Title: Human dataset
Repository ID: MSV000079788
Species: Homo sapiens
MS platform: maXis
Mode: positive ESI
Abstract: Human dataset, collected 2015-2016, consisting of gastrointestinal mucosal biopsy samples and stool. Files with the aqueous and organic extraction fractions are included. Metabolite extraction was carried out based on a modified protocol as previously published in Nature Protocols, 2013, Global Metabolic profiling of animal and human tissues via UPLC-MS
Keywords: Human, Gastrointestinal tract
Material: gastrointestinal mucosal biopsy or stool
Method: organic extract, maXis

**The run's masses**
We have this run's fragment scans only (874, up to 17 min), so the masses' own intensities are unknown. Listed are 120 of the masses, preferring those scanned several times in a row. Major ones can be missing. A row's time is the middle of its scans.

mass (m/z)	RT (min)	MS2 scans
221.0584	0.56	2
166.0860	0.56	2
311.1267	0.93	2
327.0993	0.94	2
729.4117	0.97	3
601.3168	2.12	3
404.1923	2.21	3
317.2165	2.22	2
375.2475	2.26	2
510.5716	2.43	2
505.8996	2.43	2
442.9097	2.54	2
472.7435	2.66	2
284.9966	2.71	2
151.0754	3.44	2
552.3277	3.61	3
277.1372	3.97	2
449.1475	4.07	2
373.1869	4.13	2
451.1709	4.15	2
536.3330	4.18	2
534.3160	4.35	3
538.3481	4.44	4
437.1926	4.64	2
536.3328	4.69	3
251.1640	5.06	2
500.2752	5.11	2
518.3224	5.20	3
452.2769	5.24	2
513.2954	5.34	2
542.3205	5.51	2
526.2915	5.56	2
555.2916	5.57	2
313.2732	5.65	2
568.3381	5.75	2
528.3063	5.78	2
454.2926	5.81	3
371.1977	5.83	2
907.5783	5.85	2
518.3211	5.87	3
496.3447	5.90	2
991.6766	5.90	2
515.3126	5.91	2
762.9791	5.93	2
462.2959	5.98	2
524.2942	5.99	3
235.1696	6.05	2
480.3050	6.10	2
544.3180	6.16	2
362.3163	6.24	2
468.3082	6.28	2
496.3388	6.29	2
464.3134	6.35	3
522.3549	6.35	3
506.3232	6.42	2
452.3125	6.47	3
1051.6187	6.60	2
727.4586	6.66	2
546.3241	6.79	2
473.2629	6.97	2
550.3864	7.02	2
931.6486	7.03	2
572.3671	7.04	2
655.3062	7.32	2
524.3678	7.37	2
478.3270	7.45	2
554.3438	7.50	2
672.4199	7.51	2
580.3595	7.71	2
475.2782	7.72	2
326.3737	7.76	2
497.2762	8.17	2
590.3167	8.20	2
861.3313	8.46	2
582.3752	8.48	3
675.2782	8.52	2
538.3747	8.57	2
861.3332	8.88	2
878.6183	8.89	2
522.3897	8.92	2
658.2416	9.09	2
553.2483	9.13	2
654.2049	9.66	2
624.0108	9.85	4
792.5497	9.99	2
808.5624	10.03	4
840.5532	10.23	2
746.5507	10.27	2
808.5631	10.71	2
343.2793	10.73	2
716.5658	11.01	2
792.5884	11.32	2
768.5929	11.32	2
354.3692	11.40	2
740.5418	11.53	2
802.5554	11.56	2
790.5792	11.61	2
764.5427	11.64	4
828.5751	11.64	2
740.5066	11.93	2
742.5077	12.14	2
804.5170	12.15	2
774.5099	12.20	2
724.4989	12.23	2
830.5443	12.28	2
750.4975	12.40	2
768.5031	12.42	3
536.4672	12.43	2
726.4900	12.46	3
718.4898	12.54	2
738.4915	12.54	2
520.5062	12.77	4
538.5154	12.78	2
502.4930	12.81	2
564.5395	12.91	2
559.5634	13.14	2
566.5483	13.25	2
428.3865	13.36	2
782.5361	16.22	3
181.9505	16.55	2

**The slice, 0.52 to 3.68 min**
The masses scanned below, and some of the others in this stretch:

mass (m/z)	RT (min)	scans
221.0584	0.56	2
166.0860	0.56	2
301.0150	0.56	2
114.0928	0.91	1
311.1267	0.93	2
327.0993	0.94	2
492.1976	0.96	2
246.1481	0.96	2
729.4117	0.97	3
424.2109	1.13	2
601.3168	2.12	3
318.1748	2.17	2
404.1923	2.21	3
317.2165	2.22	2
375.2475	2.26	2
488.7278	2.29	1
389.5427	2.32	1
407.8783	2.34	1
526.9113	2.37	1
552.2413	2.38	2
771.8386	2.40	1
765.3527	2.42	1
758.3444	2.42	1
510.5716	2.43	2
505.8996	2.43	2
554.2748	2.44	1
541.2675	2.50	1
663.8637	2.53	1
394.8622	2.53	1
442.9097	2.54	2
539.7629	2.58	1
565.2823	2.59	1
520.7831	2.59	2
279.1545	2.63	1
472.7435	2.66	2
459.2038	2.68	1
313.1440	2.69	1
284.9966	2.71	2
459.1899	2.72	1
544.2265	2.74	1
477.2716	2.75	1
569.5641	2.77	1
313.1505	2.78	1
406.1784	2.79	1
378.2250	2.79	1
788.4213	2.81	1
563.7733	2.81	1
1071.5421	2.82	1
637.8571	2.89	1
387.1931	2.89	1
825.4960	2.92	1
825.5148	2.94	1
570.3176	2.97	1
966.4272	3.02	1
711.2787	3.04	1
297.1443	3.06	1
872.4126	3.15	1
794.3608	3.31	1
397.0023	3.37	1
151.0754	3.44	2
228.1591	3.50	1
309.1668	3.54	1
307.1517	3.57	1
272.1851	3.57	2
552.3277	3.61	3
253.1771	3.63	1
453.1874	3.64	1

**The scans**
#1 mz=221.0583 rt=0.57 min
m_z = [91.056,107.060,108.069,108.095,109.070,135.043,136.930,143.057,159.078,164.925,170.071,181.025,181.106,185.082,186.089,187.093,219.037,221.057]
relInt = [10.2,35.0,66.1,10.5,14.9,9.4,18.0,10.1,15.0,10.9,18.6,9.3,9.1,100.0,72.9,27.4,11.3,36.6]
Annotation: Fragment formulas: 185.082 C10H9N4+, 181.025 C7H6ClN4+, 170.071 C10H8N3+, 107.060 C6H7N2+. Best ion formula, uncertain: C10H10ClN4+.
Possible structures for C10H9ClN4 [M+H]+ (probability):
Cc1cc2cc3n(c2nn1)N=C(Cl)CC3 0.23
something else 0.77

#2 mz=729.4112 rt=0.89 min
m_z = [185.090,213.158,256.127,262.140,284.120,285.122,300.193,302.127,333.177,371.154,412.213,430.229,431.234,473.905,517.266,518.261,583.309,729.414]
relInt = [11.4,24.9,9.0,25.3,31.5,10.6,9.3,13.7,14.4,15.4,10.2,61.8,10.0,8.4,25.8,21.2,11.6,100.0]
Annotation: Ion C32H57N8O11+, likely [M+H]+ of C32H56N8O11; structure open.

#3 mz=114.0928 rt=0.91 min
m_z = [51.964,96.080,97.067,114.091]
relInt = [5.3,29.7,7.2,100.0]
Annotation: Ion C6H12NO+, likely [M+H]+ of C6H11NO; structure open.

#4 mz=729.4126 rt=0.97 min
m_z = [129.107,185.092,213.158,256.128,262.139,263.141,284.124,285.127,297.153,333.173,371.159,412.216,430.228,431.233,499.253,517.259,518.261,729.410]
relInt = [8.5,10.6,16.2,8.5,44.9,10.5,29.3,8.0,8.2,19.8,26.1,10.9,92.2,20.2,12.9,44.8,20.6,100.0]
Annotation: Ion C32H57N8O11+, likely [M+H]+ of C32H56N8O11; structure open.

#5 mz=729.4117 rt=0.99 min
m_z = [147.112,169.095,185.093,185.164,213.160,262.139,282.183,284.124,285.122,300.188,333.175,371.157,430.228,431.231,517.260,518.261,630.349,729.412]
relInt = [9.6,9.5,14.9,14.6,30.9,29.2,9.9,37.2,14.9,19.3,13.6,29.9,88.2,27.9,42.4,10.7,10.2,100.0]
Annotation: Peaks explained: 213.160 C11H21N2O2+, 185.093 C8H13N2O3+. Ion C32H57N8O11+, likely [M+H]+ of C32H56N8O11; structure open.

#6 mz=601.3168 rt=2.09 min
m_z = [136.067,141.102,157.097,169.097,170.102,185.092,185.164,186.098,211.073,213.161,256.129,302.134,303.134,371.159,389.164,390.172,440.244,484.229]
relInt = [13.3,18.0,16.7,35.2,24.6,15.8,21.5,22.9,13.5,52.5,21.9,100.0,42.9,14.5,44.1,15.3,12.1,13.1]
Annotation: Ion C26H45N6O10+, likely [M+H]+ of C26H44N6O10; structure open. A better scan would help confirm this.

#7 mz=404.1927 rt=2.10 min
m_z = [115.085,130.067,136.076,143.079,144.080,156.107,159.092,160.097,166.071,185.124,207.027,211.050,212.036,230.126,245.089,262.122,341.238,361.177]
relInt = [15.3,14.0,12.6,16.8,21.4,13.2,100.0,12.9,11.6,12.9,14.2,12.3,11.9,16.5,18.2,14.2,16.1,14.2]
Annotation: Ion C19H26N5O5+, likely [M+H]+ of C19H25N5O5; structure open. A better scan would help confirm this.

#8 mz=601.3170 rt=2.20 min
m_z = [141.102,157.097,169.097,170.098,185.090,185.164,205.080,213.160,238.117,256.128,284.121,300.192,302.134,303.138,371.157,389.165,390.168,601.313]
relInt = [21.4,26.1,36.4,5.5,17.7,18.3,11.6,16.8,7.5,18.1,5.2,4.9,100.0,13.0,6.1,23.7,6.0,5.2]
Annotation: Fragment formulas: 302.134 C12H20N3O6+, 169.097 C8H13N2O2+. Ion C26H45N6O10+, likely [M+H]+ of C26H44N6O10; structure open. Likely class: Polypeptides.

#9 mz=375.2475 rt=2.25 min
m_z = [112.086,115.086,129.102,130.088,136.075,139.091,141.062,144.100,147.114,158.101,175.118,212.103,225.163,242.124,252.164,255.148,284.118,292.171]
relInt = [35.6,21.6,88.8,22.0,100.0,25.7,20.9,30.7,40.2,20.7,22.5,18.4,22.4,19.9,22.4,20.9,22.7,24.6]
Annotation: Small ions: 115.086 C5H11N2O+.

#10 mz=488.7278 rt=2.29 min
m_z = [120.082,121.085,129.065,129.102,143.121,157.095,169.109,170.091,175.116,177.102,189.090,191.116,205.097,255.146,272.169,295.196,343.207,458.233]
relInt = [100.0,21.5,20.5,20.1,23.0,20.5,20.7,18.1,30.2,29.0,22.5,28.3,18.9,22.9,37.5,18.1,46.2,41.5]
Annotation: Unassigned.

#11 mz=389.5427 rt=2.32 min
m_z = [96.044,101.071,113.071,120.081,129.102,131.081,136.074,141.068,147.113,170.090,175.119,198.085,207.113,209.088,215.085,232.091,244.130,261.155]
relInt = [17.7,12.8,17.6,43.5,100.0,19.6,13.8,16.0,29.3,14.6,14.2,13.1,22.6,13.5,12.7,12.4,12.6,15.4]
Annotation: Small ions: 113.071 C5H9N2O+, 101.071 C4H9N2O+.

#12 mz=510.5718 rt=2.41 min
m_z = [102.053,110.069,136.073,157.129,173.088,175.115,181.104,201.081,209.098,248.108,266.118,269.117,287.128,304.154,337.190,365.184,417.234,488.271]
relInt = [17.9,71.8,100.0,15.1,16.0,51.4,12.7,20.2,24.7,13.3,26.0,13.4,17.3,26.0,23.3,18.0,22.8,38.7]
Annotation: Small ions: 102.053 C4H8NO2+.

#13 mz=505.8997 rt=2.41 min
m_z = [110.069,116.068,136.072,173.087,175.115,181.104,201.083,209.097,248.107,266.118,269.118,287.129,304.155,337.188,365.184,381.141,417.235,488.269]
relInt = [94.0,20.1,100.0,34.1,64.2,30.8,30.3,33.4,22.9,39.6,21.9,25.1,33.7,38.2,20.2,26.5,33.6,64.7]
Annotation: Small ions: 116.068 C5H10NO2+.

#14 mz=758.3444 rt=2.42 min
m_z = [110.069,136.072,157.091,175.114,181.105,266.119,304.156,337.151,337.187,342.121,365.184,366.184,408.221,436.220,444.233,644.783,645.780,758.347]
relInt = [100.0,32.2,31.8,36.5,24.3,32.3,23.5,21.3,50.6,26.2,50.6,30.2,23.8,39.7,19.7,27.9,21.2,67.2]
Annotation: Unassigned.

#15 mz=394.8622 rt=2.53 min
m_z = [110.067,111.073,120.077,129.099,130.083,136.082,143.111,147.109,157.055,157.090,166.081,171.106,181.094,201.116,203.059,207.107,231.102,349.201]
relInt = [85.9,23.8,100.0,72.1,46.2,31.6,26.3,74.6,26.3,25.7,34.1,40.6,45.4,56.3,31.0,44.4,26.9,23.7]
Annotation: Unassigned.

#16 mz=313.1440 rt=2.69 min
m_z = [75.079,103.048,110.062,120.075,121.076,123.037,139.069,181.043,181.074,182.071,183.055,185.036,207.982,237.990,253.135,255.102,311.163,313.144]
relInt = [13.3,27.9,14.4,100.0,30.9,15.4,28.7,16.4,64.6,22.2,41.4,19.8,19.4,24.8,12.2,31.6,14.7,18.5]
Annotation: Small ions: 103.048 C3H7N2O2+, 75.079 C4H11O+.

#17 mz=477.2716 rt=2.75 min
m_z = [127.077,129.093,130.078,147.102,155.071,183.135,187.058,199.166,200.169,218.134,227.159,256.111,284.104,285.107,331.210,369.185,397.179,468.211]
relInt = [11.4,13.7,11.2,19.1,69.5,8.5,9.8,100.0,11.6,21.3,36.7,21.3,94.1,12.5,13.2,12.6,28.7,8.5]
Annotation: Mass differences fit C6H10O4 to 331.210. Small ions: 127.077 C7H11O2+.

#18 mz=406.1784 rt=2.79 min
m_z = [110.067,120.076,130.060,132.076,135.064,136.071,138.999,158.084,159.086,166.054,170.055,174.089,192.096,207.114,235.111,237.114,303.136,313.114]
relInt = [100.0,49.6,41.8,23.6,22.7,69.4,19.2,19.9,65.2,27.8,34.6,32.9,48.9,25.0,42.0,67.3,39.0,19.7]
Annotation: Not annotated.

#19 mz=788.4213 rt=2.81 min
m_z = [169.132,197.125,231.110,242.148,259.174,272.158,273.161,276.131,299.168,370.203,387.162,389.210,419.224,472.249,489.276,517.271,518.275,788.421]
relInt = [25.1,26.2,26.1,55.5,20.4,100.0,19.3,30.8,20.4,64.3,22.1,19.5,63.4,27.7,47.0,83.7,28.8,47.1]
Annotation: Assigned ions: 259.174 C11H23N4O3+, 169.132 C9H17N2O+. Best ion formula, uncertain: C37H58N9O10+.

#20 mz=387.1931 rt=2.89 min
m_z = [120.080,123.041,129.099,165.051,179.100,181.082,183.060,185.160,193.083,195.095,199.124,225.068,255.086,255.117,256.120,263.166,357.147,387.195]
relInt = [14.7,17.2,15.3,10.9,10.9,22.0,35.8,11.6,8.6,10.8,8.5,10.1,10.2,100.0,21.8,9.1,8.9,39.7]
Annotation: Formula candidates: C18H31N2O5S+ 0.12.

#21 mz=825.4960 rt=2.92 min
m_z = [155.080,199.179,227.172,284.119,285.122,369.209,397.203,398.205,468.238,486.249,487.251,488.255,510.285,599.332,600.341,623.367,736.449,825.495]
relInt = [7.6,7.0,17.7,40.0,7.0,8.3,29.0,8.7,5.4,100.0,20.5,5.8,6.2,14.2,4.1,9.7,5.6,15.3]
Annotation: Best ion formula, uncertain: C39H69N8O11+.

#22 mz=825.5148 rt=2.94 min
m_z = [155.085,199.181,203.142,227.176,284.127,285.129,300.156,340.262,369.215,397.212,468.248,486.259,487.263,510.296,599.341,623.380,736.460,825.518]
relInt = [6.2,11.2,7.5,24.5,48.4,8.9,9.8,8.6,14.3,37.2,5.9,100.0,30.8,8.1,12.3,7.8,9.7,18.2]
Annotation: Best ion formula, uncertain: C39H69N8O11+. A better scan would help confirm this.

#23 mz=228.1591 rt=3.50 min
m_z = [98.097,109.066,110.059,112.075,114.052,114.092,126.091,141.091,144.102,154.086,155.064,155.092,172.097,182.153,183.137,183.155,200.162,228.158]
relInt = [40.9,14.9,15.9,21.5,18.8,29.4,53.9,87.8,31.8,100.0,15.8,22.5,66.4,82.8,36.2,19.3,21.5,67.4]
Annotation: Peaks explained: 182.153 C11H20NO+, 172.097 C8H14NO3+, 154.086 C8H12NO2+, 141.091 C8H13O2+, 126.091 C7H12NO+, 98.097 C6H12N+. Ion C12H22NO3+, likely [M+H]+ of C12H21NO3; structure open.

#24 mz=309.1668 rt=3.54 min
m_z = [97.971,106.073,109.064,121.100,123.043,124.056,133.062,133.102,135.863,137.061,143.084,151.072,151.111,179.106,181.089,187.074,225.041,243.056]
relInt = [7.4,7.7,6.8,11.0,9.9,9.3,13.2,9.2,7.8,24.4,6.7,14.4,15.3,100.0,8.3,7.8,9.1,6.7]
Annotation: Best ion formula, uncertain: C17H25O5+. This spectrum alone may not be enough to confirm it.

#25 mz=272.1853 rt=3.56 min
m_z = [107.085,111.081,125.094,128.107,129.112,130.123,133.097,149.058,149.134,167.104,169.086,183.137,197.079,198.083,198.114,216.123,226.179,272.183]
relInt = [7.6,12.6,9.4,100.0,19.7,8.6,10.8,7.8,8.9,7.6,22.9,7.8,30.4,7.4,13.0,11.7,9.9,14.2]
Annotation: Assigned ions: 216.123 C10H18NO4+, 169.086 C9H13O3+, 128.107 C7H14NO+, 111.081 C7H11O+. Best ion formula, uncertain: C14H26NO4+.

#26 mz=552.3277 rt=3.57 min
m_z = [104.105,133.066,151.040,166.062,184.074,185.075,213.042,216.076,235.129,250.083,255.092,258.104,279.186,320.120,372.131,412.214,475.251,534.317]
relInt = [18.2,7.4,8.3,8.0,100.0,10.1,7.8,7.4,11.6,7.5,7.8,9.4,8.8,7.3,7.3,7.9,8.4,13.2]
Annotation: Fragments: 534.317 C26H49NO8P+, 104.105 C5H14NO+. A weak lead: LPC 18:2;O2, C26H50NO9P, [M+H]+.

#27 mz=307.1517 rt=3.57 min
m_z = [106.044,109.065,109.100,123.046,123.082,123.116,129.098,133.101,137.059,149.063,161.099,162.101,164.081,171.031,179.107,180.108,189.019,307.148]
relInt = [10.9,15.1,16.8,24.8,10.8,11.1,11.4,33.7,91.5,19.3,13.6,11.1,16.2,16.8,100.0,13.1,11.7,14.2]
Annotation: Assigned product ions: 179.107 C11H15O2+, 137.059 C8H9O2+, 133.101 C10H13+. Best ion formula, uncertain: C17H23O5+.

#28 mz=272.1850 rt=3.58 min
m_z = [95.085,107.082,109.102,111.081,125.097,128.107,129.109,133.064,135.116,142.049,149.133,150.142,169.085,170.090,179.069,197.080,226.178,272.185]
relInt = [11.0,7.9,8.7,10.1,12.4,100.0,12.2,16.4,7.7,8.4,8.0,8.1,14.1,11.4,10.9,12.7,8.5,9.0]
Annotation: Fragment formulas: 169.085 C9H13O3+, 133.064 C9H9O+, 128.107 C7H14NO+, 125.097 C8H13O+. Best ion formula, uncertain: C14H26NO4+.

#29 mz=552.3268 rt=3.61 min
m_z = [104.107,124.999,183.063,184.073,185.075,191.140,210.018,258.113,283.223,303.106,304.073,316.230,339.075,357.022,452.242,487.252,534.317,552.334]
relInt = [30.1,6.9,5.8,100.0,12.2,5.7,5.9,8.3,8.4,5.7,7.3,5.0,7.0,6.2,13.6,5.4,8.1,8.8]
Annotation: Fragments: 184.073 C5H15NO4P+, 104.107 C5H14NO+. Best ion formula, uncertain: C26H51NO9P+.

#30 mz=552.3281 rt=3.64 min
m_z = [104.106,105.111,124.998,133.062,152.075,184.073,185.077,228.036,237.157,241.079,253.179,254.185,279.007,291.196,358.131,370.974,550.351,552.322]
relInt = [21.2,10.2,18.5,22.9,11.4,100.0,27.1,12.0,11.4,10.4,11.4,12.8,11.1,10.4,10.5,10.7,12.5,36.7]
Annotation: Ion formula C26H51NO9P+; adduct and structure open. A better scan would help confirm this.

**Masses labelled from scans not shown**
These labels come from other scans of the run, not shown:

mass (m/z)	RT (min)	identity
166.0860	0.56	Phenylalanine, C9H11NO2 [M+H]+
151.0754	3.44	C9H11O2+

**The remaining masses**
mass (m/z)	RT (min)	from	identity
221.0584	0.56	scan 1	tentatively C10H10ClN4+
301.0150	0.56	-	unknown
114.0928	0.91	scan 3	probably C6H11NO [M+H]+
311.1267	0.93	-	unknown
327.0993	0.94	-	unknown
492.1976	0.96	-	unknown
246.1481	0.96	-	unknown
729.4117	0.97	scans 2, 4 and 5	probably C32H56N8O11 [M+H]+
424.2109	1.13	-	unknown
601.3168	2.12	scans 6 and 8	probably C26H44N6O10 [M+H]+
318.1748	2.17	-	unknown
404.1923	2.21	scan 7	probably C19H25N5O5 [M+H]+
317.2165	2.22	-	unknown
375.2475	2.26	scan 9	unknown
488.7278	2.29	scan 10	unknown
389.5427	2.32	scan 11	unknown
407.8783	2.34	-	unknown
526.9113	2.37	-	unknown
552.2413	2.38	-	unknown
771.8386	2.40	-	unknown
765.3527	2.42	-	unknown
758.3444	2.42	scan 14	unknown
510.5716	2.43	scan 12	unknown
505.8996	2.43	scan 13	unknown
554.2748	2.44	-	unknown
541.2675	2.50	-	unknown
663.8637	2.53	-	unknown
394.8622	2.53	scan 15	unknown
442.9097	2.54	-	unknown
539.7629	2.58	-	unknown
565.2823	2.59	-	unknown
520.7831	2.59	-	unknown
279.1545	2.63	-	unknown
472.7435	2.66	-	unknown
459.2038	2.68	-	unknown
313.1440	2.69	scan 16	unknown
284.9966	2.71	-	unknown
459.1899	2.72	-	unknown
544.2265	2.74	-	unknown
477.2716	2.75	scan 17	unknown
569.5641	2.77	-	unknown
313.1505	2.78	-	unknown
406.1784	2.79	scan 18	unknown
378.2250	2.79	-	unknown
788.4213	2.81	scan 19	tentatively C37H58N9O10+
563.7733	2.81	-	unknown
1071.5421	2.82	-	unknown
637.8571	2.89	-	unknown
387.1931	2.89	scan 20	unknown
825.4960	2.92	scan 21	tentatively C39H69N8O11+
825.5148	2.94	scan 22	tentatively C39H69N8O11+
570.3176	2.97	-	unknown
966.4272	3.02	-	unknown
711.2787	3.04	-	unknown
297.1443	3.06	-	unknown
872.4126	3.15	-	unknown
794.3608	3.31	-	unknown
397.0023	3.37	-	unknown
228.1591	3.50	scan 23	probably C12H21NO3 [M+H]+
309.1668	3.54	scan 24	tentatively C17H25O5+
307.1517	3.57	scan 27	tentatively C17H23O5+
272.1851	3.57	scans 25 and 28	tentatively C14H26NO4+
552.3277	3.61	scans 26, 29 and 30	tentatively LPC 18:2;O2, C26H50NO9P [M+H]+
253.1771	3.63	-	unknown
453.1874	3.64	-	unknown